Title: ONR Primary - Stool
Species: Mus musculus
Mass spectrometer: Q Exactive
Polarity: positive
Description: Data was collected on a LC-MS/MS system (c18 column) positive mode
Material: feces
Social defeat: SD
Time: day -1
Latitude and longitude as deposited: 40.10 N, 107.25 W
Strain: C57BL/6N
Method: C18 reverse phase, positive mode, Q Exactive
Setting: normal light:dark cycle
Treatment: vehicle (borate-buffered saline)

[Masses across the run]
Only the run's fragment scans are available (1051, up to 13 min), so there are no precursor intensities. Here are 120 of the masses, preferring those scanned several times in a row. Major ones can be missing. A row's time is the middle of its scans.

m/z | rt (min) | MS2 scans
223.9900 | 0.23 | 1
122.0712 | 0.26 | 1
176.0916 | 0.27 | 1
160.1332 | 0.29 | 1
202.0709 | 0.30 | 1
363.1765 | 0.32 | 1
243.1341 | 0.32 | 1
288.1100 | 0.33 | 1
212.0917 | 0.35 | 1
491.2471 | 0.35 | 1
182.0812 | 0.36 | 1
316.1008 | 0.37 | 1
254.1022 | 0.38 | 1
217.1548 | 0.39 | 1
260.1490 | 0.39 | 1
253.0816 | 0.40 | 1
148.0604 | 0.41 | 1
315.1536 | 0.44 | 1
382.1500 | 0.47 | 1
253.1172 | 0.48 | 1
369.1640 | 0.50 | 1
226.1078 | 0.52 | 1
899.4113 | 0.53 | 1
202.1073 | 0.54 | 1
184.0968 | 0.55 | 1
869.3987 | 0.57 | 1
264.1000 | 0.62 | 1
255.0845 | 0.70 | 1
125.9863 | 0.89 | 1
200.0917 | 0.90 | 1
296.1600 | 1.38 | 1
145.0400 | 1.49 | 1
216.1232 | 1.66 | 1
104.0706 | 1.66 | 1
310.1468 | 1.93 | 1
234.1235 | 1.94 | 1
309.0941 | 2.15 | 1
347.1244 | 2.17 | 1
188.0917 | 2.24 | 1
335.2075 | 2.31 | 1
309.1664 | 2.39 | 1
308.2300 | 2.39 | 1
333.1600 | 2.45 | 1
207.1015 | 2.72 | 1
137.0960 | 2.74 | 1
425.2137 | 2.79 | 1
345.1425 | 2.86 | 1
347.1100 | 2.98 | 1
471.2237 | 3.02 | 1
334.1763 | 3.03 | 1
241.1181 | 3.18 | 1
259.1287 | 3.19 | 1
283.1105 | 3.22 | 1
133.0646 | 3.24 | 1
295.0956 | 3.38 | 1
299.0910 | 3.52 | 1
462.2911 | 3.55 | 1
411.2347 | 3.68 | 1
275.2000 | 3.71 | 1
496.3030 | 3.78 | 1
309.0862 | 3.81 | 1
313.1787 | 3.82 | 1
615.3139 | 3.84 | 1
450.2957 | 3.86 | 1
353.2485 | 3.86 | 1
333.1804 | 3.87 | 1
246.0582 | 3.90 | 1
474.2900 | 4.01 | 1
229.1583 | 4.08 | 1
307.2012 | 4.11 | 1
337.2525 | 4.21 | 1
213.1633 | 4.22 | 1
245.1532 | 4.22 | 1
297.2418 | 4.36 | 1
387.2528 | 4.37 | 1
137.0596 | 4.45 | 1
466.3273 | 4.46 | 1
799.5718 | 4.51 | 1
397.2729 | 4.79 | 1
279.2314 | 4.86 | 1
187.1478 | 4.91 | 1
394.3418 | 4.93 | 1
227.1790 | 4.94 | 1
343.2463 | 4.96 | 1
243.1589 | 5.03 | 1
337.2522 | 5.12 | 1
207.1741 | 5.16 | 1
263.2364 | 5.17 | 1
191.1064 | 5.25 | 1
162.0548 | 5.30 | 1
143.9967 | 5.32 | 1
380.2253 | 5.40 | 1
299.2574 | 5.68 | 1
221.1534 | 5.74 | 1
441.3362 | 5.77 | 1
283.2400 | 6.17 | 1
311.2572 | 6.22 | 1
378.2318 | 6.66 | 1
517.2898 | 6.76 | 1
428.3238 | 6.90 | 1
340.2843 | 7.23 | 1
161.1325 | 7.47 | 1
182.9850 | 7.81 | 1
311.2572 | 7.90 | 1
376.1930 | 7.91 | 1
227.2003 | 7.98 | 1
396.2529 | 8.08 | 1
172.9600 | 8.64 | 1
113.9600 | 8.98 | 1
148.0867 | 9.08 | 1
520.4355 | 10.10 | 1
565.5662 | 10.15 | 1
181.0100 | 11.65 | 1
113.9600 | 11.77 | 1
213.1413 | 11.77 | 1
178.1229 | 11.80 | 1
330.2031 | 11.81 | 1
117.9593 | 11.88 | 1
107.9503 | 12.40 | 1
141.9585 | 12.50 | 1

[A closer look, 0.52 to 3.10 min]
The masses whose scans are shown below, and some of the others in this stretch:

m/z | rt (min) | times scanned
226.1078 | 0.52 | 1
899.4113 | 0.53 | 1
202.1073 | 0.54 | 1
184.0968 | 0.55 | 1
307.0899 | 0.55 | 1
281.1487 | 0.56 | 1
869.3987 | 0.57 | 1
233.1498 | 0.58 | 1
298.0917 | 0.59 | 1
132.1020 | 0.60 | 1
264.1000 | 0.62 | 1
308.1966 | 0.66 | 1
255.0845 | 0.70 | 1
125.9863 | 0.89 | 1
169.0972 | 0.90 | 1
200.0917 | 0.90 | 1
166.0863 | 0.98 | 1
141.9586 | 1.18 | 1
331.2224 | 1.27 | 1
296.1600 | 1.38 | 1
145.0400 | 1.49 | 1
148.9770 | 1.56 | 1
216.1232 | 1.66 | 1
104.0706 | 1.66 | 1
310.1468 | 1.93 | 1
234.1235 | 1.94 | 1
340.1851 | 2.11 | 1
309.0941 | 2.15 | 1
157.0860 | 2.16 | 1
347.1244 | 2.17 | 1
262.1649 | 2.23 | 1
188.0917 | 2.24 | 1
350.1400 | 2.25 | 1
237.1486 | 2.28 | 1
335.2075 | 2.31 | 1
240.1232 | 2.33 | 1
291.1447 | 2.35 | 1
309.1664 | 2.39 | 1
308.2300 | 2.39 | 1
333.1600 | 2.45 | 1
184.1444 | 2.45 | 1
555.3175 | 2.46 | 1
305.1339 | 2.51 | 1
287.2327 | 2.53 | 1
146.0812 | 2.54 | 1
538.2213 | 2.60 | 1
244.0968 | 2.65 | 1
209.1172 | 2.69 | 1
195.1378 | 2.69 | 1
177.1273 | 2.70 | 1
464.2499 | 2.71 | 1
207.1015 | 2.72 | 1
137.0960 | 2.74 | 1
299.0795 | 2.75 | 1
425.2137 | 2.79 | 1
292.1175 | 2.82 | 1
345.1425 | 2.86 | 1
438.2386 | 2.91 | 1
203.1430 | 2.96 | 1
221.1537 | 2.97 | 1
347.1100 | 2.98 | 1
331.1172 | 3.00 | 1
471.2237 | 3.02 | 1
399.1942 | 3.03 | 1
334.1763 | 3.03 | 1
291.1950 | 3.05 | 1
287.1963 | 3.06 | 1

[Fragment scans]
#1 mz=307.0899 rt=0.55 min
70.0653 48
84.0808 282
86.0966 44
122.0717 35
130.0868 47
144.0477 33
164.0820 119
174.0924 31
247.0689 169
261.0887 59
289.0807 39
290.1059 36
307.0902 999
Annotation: Best ion formula, uncertain: C12H16N2NaO6+. This scan alone may not settle the call. Confidence 0.70.
Fragment ions: 70.0653 C4H8N+; 84.0808 C5H10N+; 86.0966 C5H12N+; 122.0717 C8H10O+•; 130.0868 C6H12NO2+; 247.0689 C10H12N2NaO4+; 289.0807 C12H14N2NaO5+; 307.0902 precursor

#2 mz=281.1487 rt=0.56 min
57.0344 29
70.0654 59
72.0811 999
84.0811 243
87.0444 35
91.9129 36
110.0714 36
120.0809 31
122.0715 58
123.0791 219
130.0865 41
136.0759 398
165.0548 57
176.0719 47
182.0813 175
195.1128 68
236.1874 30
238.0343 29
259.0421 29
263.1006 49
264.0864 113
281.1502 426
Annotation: [M+H]+ of C14H20N2O4; probably Val-Tyr, CC(C)C(N)C(=O)NC(Cc1ccc(O)cc1)C(=O)O or a near isomer. Confidence 0.71. Class: Carboxylic acids and derivatives.
Fragment ions: 70.0654 C4H8N+; 72.0811 C4H10N+; 84.0811 C5H10N+; 130.0865 C6H12NO2+; 136.0759 C8H10NO+; 165.0548 C9H9O3+; 182.0813 C9H12NO3+; 195.1128 C10H15N2O2+; 281.1502 precursor

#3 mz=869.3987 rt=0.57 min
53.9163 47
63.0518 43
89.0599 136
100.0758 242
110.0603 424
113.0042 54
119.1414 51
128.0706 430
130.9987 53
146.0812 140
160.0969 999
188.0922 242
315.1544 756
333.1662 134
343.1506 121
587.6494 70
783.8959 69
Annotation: By mass alone: 160.0969 C7H14NO3+, 146.0812 C6H12NO3+, 128.0706 C6H10NO2+, 110.0603 C6H8NO+, 100.0758 C5H10NO+, 89.0599 C4H9O2+. Formula: undetermined. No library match.

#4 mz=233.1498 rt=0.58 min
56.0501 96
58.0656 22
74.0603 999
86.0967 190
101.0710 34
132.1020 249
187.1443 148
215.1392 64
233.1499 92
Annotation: C10H21N2O4+; most likely C10H20N2O4 as [M+H]+. No structure assigned. Confidence 0.99. Class: Carboxylic acids and derivatives.
Fragment ions: 56.0501 C3H6N+; 74.0603 C3H8NO+; 86.0967 C5H12N+; 132.1020 C6H14NO2+; 187.1443 C9H19N2O2+; 215.1392 C10H19N2O3+; 233.1499 precursor

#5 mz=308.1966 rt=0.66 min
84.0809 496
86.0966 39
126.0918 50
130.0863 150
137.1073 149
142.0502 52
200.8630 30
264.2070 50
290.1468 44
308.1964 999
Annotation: The ion is C16H26N3O3+. Confidence 1.00. Class: Carboxylic acids and derivatives.
Candidates for C16H25N3O3 [M+H]+, with the chance of each: 0.09 CC(=O)NC(CCCCn1c(C)nc2c1CCCC2)C(=O)O (in silico); 0.04 CC(=O)NC(CCCCn1ccnc1C1CCCC1)C(=O)O (in silico); 0.87 none of these
Fragment ions: 84.0809 C5H10N+; 86.0966 C5H12N+; 126.0918 C7H12NO+; 130.0863 C6H12NO2+; 137.1073 C8H13N2+; 142.0502 C6H8NO3+; 264.2070 C15H26N3O+; 308.1964 precursor

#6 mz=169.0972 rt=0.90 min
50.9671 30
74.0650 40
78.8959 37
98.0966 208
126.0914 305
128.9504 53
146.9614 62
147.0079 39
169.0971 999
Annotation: Best ion formula, uncertain: C8H13N2O2+. Another ion of the same compound would help confirm this. Confidence 0.69.
Fragment ions: 98.0966 C6H12N+; 126.0914 C7H12NO+; 169.0971 precursor

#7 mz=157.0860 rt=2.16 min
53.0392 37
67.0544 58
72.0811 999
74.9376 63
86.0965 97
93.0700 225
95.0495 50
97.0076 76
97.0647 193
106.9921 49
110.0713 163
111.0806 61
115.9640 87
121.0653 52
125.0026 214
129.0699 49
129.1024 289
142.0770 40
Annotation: Losses from the precursor: C2H4O2 to 97.0647, CH2O2 + H2O to 93.0700. By mass alone: 111.0806 C7H11O+, 110.0713 C5H8N3+, 97.0647 C6H9O+, 95.0495 C6H7O+, 93.0700 C7H9+, 67.0544 C5H7+. Formula: undetermined. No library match.

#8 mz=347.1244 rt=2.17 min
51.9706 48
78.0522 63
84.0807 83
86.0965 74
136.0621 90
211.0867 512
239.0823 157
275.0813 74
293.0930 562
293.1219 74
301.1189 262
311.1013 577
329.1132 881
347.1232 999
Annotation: C17H19N2O6+; most likely C17H18N2O6 as [M+H]+. No structure assigned. Confidence 0.98. Class: Harmala alkaloids.
Candidates for C17H18N2O6 [M+H]+, with the chance of each: 0.13 O=C(O)c1cc2c([nH]c3ccccc32)c(C(O)CC(O)C(O)CO)n1 (in silico); 0.04 O=C(O)C(O)CC(O)C(O)C(O)c1nccc2c1[nH]c1ccccc12 (in silico); 0.83 none of these
Fragment ions: 84.0807 C5H10N+; 86.0965 C5H12N+; 211.0867 C13H11N2O+; 239.0823 C14H11N2O2+; 275.0813 C17H11N2O2+; 293.0930 C17H13N2O3+; 301.1189 C16H17N2O4+; 311.1013 C17H15N2O4+; 329.1132 C17H17N2O5+; 347.1232 precursor

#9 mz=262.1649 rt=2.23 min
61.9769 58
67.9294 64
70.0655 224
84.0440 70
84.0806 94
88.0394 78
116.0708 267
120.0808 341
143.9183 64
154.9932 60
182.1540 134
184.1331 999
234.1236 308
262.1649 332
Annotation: C12H24NO5+; most likely C12H23NO5 as [M+H]+. No structure assigned. Confidence 0.93.
Fragment ions: 70.0655 C4H8N+; 84.0440 C4H6NO+; 84.0806 C5H10N+; 88.0394 C3H6NO2+; 116.0708 C5H10NO2+; 120.0808 C8H10N+; 182.1540 C11H20NO+; 184.1331 C10H18NO2+; 262.1649 precursor

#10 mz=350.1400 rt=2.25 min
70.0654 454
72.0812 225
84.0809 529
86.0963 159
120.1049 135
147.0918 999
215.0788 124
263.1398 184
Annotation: By mass alone: 147.0918 C9H11N2+, 86.0963 C5H12N+, 84.0809 C5H10N+, 72.0812 C4H10N+, 70.0654 C4H8N+. Formula: undetermined. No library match.

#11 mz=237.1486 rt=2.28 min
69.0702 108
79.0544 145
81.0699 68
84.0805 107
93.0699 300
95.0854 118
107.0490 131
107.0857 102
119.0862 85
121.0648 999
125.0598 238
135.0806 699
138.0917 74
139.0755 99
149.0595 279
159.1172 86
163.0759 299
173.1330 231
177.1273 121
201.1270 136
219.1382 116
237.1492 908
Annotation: Level 4: C14H21O3+.
Fragment ions: 69.0702 C5H9+; 79.0544 C6H7+; 81.0699 C6H9+; 93.0699 C7H9+; 95.0854 C7H11+; 107.0490 C7H7O+; 107.0857 C8H11+; 119.0862 C9H11+; 121.0648 C8H9O+; 125.0598 C7H9O2+; 135.0806 C9H11O+; 139.0755 C8H11O2+; 149.0595 C9H9O2+; 159.1172 C12H15+; 163.0759 C10H11O2+; 173.1330 C13H17+; 177.1273 C12H17O+; 201.1270 C14H17O+; 219.1382 C14H19O2+; 237.1492 precursor

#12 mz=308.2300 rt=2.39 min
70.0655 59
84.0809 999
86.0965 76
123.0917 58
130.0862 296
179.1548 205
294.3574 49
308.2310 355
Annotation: By mass alone: 130.0862 C6H12NO2+, 86.0965 C5H12N+, 84.0809 C5H10N+, 70.0655 C4H8N+. Formula: undetermined. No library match.

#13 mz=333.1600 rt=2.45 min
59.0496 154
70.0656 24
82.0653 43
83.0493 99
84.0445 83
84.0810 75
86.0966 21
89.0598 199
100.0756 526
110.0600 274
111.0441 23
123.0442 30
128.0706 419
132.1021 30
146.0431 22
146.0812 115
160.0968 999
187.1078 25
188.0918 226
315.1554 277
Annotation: By mass alone: 160.0968 C7H14NO3+, 146.0812 C6H12NO3+, 128.0706 C6H10NO2+, 110.0600 C6H8NO+, 100.0756 C5H10NO+, 89.0598 C4H9O2+, 84.0810 C5H10N+, 84.0445 C4H6NO+, 83.0493 C5H7O+, 59.0496 C3H7O+. Formula: undetermined. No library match.

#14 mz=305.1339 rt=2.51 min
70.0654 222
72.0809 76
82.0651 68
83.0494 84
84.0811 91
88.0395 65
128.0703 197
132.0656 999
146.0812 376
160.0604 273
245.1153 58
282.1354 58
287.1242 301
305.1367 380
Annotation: C12H21N2O7+; most likely C12H20N2O7 as [M+H]+. No structure assigned. Confidence 0.86.
Fragment ions: 70.0654 C4H8N+; 72.0809 C4H10N+; 82.0651 C5H8N+; 83.0494 C5H7O+; 84.0811 C5H10N+; 88.0395 C3H6NO2+; 128.0703 C6H10NO2+; 132.0656 C5H10NO3+; 146.0812 C6H12NO3+; 160.0604 C6H10NO4+; 287.1242 C12H19N2O6+; 305.1367 precursor

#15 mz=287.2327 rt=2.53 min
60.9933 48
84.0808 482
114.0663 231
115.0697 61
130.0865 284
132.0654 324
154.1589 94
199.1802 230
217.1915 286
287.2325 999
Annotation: C15H31N2O3+; most likely C15H30N2O3 as [M+H]+. No structure assigned. Confidence 0.91.
Candidates for C15H30N2O3 [M+H]+, with the chance of each: 0.12 CCCCCNCCCCC(NC(=O)CCC)C(=O)O (in silico); 0.88 none of these
Fragment ions: 84.0808 C5H10N+; 130.0865 C6H12NO2+; 132.0654 C5H10NO3+; 154.1589 C10H20N+; 199.1802 C11H23N2O+; 217.1915 C11H25N2O2+; 287.2325 precursor

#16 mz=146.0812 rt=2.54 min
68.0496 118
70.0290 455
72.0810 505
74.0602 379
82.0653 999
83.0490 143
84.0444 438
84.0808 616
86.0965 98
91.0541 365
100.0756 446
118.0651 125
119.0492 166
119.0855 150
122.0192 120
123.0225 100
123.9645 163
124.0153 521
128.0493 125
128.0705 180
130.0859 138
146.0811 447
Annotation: C6H12NO3+; most likely C6H11NO3 as [M+H]+. No structure assigned. Confidence 0.72. Class: Carboxylic acids and derivatives.
Candidates for C6H11NO3 [M+H]+, with the chance of each: 0.07 O=C(O)C1CCC(O)CN1; 0.05 3,4-dihydroxy-3,5-dimethylpyrrolidin-2-one, CC1NC(=O)C(C)(O)C1O; 0.04 2-amino-3-(hydroxymethyl)pent-3-enoic acid, CC=C(CO)C(N)C(=O)O; 0.84 none of these
Fragment ions: 68.0496 C4H6N+; 70.0290 C3H4NO+; 72.0810 C4H10N+; 74.0602 C3H8NO+; 82.0653 C5H8N+; 83.0490 C5H7O+; 84.0444 C4H6NO+; 84.0808 C5H10N+; 100.0756 C5H10NO+; 128.0705 C6H10NO2+; 146.0811 precursor

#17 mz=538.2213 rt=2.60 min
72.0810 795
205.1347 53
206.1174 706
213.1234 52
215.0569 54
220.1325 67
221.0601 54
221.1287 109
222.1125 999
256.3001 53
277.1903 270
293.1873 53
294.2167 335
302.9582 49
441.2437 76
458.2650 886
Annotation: C25H36N3O8S+; most likely C25H35N3O8S as [M+H]+. No structure assigned. Confidence 0.92.
Fragment ions: 72.0810 C4H10N+; 206.1174 C12H16NO2+; 213.1234 C10H17N2O3+; 220.1325 C13H18NO2+; 221.0601 C15H9O2+; 221.1287 C12H17N2O2+; 222.1125 C12H16NO3+; 277.1903 C16H25N2O2+; 293.1873 C16H25N2O3+; 294.2167 C16H28N3O2+; 458.2650 C25H36N3O5+

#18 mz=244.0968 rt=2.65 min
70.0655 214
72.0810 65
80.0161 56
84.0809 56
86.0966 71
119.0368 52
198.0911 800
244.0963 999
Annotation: The ion is C14H14NO3+. Confidence 0.99.
Fragment ions: 70.0655 C4H8N+; 198.0911 C13H12NO+; 244.0963 precursor

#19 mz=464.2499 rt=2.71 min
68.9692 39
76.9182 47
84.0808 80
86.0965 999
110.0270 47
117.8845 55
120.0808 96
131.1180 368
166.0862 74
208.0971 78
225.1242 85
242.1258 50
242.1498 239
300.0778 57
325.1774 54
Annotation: C22H34N5O6+; most likely C22H33N5O6 as [M+H]+. No structure assigned. Confidence 0.96.
Candidates for C22H33N5O6 [M+H]+, with the chance of each: 0.13 CC(C)CC(N)C(=O)NC(CCC(N)=O)C(=O)NCC(=O)NC(Cc1ccccc1)C(=O)O (in silico); 0.04 CCC(C)C(N)C(=O)NC(CCC(N)=O)C(=O)NCC(=O)NC(Cc1ccccc1)C(=O)O (in silico); 0.83 none of these
Fragment ions: 84.0808 C5H10N+; 86.0965 C5H12N+; 120.0808 C8H10N+; 131.1180 C6H15N2O+; 166.0862 C9H12NO2+; 208.0971 C11H14NO3+; 225.1242 C11H17N2O3+; 242.1498 C11H20N3O3+

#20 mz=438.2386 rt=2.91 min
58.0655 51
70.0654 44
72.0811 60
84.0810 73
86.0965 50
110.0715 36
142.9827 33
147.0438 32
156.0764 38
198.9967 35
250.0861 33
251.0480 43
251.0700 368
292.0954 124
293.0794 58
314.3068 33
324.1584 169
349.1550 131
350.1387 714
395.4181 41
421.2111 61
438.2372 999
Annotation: C25H32N3O4+; most likely C25H31N3O4 as [M+H]+. No structure assigned. Confidence 0.90.
Fragment ions: 58.0655 C3H8N+; 70.0654 C4H8N+; 72.0811 C4H10N+; 84.0810 C5H10N+; 86.0965 C5H12N+; 110.0715 C5H8N3+; 147.0438 C9H7O2+; 156.0764 C6H10N3O2+; 250.0861 C16H12NO2+; 251.0700 C16H11O3+; 324.1584 C20H22NO3+; 349.1550 C21H21N2O3+; 350.1387 C21H20NO4+; 421.2111 C25H29N2O4+; 438.2372 precursor

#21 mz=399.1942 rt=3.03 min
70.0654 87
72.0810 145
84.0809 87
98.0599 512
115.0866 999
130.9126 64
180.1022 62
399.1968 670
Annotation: Candidate ion formulas, none certain: C19H31N2O5S+ 0.65. Top candidate: [M+H]+ of C19H30N2O5S. If C19H31N2O5S+: fragment formulas: 180.1022 C10H14NO2+, 115.0866 C5H11N2O+, 98.0599 C5H8NO+, 84.0809 C5H10N+, 72.0810 C4H10N+, 70.0654 C4H8N+. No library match.

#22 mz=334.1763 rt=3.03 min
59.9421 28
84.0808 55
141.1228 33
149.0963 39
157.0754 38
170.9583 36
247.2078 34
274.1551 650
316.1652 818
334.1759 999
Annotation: C17H24N3O4+; most likely C17H23N3O4 as [M+H]+. No structure assigned. Confidence 0.89.
Fragment ions: 84.0808 C5H10N+; 149.0963 C10H13O+; 157.0754 C10H9N2+; 274.1551 C15H20N3O2+; 316.1652 C17H22N3O3+; 334.1759 precursor

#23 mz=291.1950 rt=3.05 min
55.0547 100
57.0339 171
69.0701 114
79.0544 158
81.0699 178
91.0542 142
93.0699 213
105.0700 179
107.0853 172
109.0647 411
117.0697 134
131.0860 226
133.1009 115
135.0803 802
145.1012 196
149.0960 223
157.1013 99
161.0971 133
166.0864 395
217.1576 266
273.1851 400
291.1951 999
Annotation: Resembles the [M+H]+ spectrum of 8-[3-oxo-2-[(E)-pent-2-enyl]cyclopenten-1-yl]octanoic acid (CCC=CCC1=C(CCCCCCCC(=O)O)CCC1=O, m/z 293.2111); the precursor differs by -H2. Likely C18H26O3, observed as [M+H]+. Treat the relationship as a lead only.
Fragment ions: 79.0544 C6H7+; 81.0699 C6H9+; 91.0542 C7H7+; 93.0699 C7H9+; 105.0700 C8H9+; 107.0853 C8H11+; 109.0647 C7H9O+; 117.0697 C9H9+; 131.0860 C10H11+; 133.1009 C10H13+; 135.0803 C9H11O+; 145.1012 C11H13+; 149.0960 C10H13O+; 157.1013 C12H13+; 161.0971 C11H13O+; 273.1851 C18H25O2+; 291.1951 precursor

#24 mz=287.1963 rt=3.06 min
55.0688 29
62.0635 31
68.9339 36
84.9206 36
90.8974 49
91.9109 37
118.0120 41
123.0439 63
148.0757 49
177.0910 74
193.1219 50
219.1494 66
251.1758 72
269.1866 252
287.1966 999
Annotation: The ion is C14H27N2O4+. Confidence 0.99.
Fragment ions: 123.0439 C7H7O2+; 148.0757 C9H10NO+; 177.0910 C11H13O2+; 193.1219 C12H17O2+; 219.1494 C13H19N2O+; 251.1758 C14H23N2O2+; 269.1866 C14H25N2O3+; 287.1966 precursor

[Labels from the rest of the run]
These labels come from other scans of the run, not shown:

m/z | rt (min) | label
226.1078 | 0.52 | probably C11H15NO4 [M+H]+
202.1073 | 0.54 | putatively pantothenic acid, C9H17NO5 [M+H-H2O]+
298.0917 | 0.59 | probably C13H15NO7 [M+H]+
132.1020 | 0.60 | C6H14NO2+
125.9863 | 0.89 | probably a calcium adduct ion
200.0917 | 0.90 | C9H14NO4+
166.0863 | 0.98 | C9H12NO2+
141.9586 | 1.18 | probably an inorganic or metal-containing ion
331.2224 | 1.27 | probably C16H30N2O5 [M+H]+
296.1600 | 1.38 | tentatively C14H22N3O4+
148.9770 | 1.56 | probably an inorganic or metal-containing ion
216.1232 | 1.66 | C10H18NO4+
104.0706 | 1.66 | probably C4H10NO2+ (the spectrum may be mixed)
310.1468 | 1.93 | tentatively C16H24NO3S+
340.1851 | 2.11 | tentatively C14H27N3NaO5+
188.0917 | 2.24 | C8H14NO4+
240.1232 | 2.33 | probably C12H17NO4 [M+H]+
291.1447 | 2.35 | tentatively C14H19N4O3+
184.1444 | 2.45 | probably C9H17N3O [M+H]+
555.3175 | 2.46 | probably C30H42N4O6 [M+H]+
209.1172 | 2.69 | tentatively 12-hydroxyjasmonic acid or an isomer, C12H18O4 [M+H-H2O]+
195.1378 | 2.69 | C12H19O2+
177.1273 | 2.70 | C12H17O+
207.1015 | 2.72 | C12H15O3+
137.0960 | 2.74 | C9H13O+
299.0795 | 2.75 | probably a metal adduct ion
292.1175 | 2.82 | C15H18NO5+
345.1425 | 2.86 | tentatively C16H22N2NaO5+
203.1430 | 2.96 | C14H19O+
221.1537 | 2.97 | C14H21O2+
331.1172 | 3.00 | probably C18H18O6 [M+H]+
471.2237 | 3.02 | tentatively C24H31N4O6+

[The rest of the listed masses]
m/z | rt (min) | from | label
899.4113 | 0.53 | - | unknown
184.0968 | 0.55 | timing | probably [M+H-2H2O]+ of the molecule that gives 202.1073 (putatively pantothenic acid)
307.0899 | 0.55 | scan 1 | tentatively C12H16N2NaO6+
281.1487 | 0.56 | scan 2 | likely Val-Tyr or an isomer, C14H20N2O4 [M+H]+
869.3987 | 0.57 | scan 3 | unknown
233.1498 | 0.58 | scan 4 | probably C10H20N2O4 [M+H]+
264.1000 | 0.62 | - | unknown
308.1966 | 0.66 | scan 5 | C16H26N3O3+
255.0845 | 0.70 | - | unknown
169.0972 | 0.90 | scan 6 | tentatively C8H13N2O2+
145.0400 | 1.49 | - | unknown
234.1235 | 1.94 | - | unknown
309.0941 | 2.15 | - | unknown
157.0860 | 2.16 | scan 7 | unknown
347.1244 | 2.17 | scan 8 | probably C17H18N2O6 [M+H]+
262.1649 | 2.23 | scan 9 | probably C12H23NO5 [M+H]+
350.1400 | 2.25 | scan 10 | unknown
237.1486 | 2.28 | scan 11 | C14H21O3+
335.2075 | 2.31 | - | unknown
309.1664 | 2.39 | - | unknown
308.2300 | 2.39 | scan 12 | unknown
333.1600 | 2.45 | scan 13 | unknown
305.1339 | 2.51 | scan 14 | probably C12H20N2O7 [M+H]+
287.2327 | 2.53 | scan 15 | probably C15H30N2O3 [M+H]+
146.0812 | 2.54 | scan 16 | probably C6H11NO3 [M+H]+
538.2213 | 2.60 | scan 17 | probably C25H35N3O8S [M+H]+
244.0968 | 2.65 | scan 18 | C14H14NO3+
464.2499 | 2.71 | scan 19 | probably C22H33N5O6 [M+H]+
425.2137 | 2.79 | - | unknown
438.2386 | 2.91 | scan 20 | probably C25H31N3O4 [M+H]+
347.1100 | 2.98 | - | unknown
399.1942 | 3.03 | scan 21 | unknown
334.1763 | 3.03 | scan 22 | probably C17H23N3O4 [M+H]+
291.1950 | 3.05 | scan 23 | probably C18H26O3 [M+H]+
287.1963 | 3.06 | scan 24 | C14H27N2O4+

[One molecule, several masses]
- At 0.54 min, 2 masses probably come from one molecule, putatively pantothenic acid (C9H17NO5): 202.1073 [M+H-H2O]+ and 184.0968 [M+H-2H2O]+.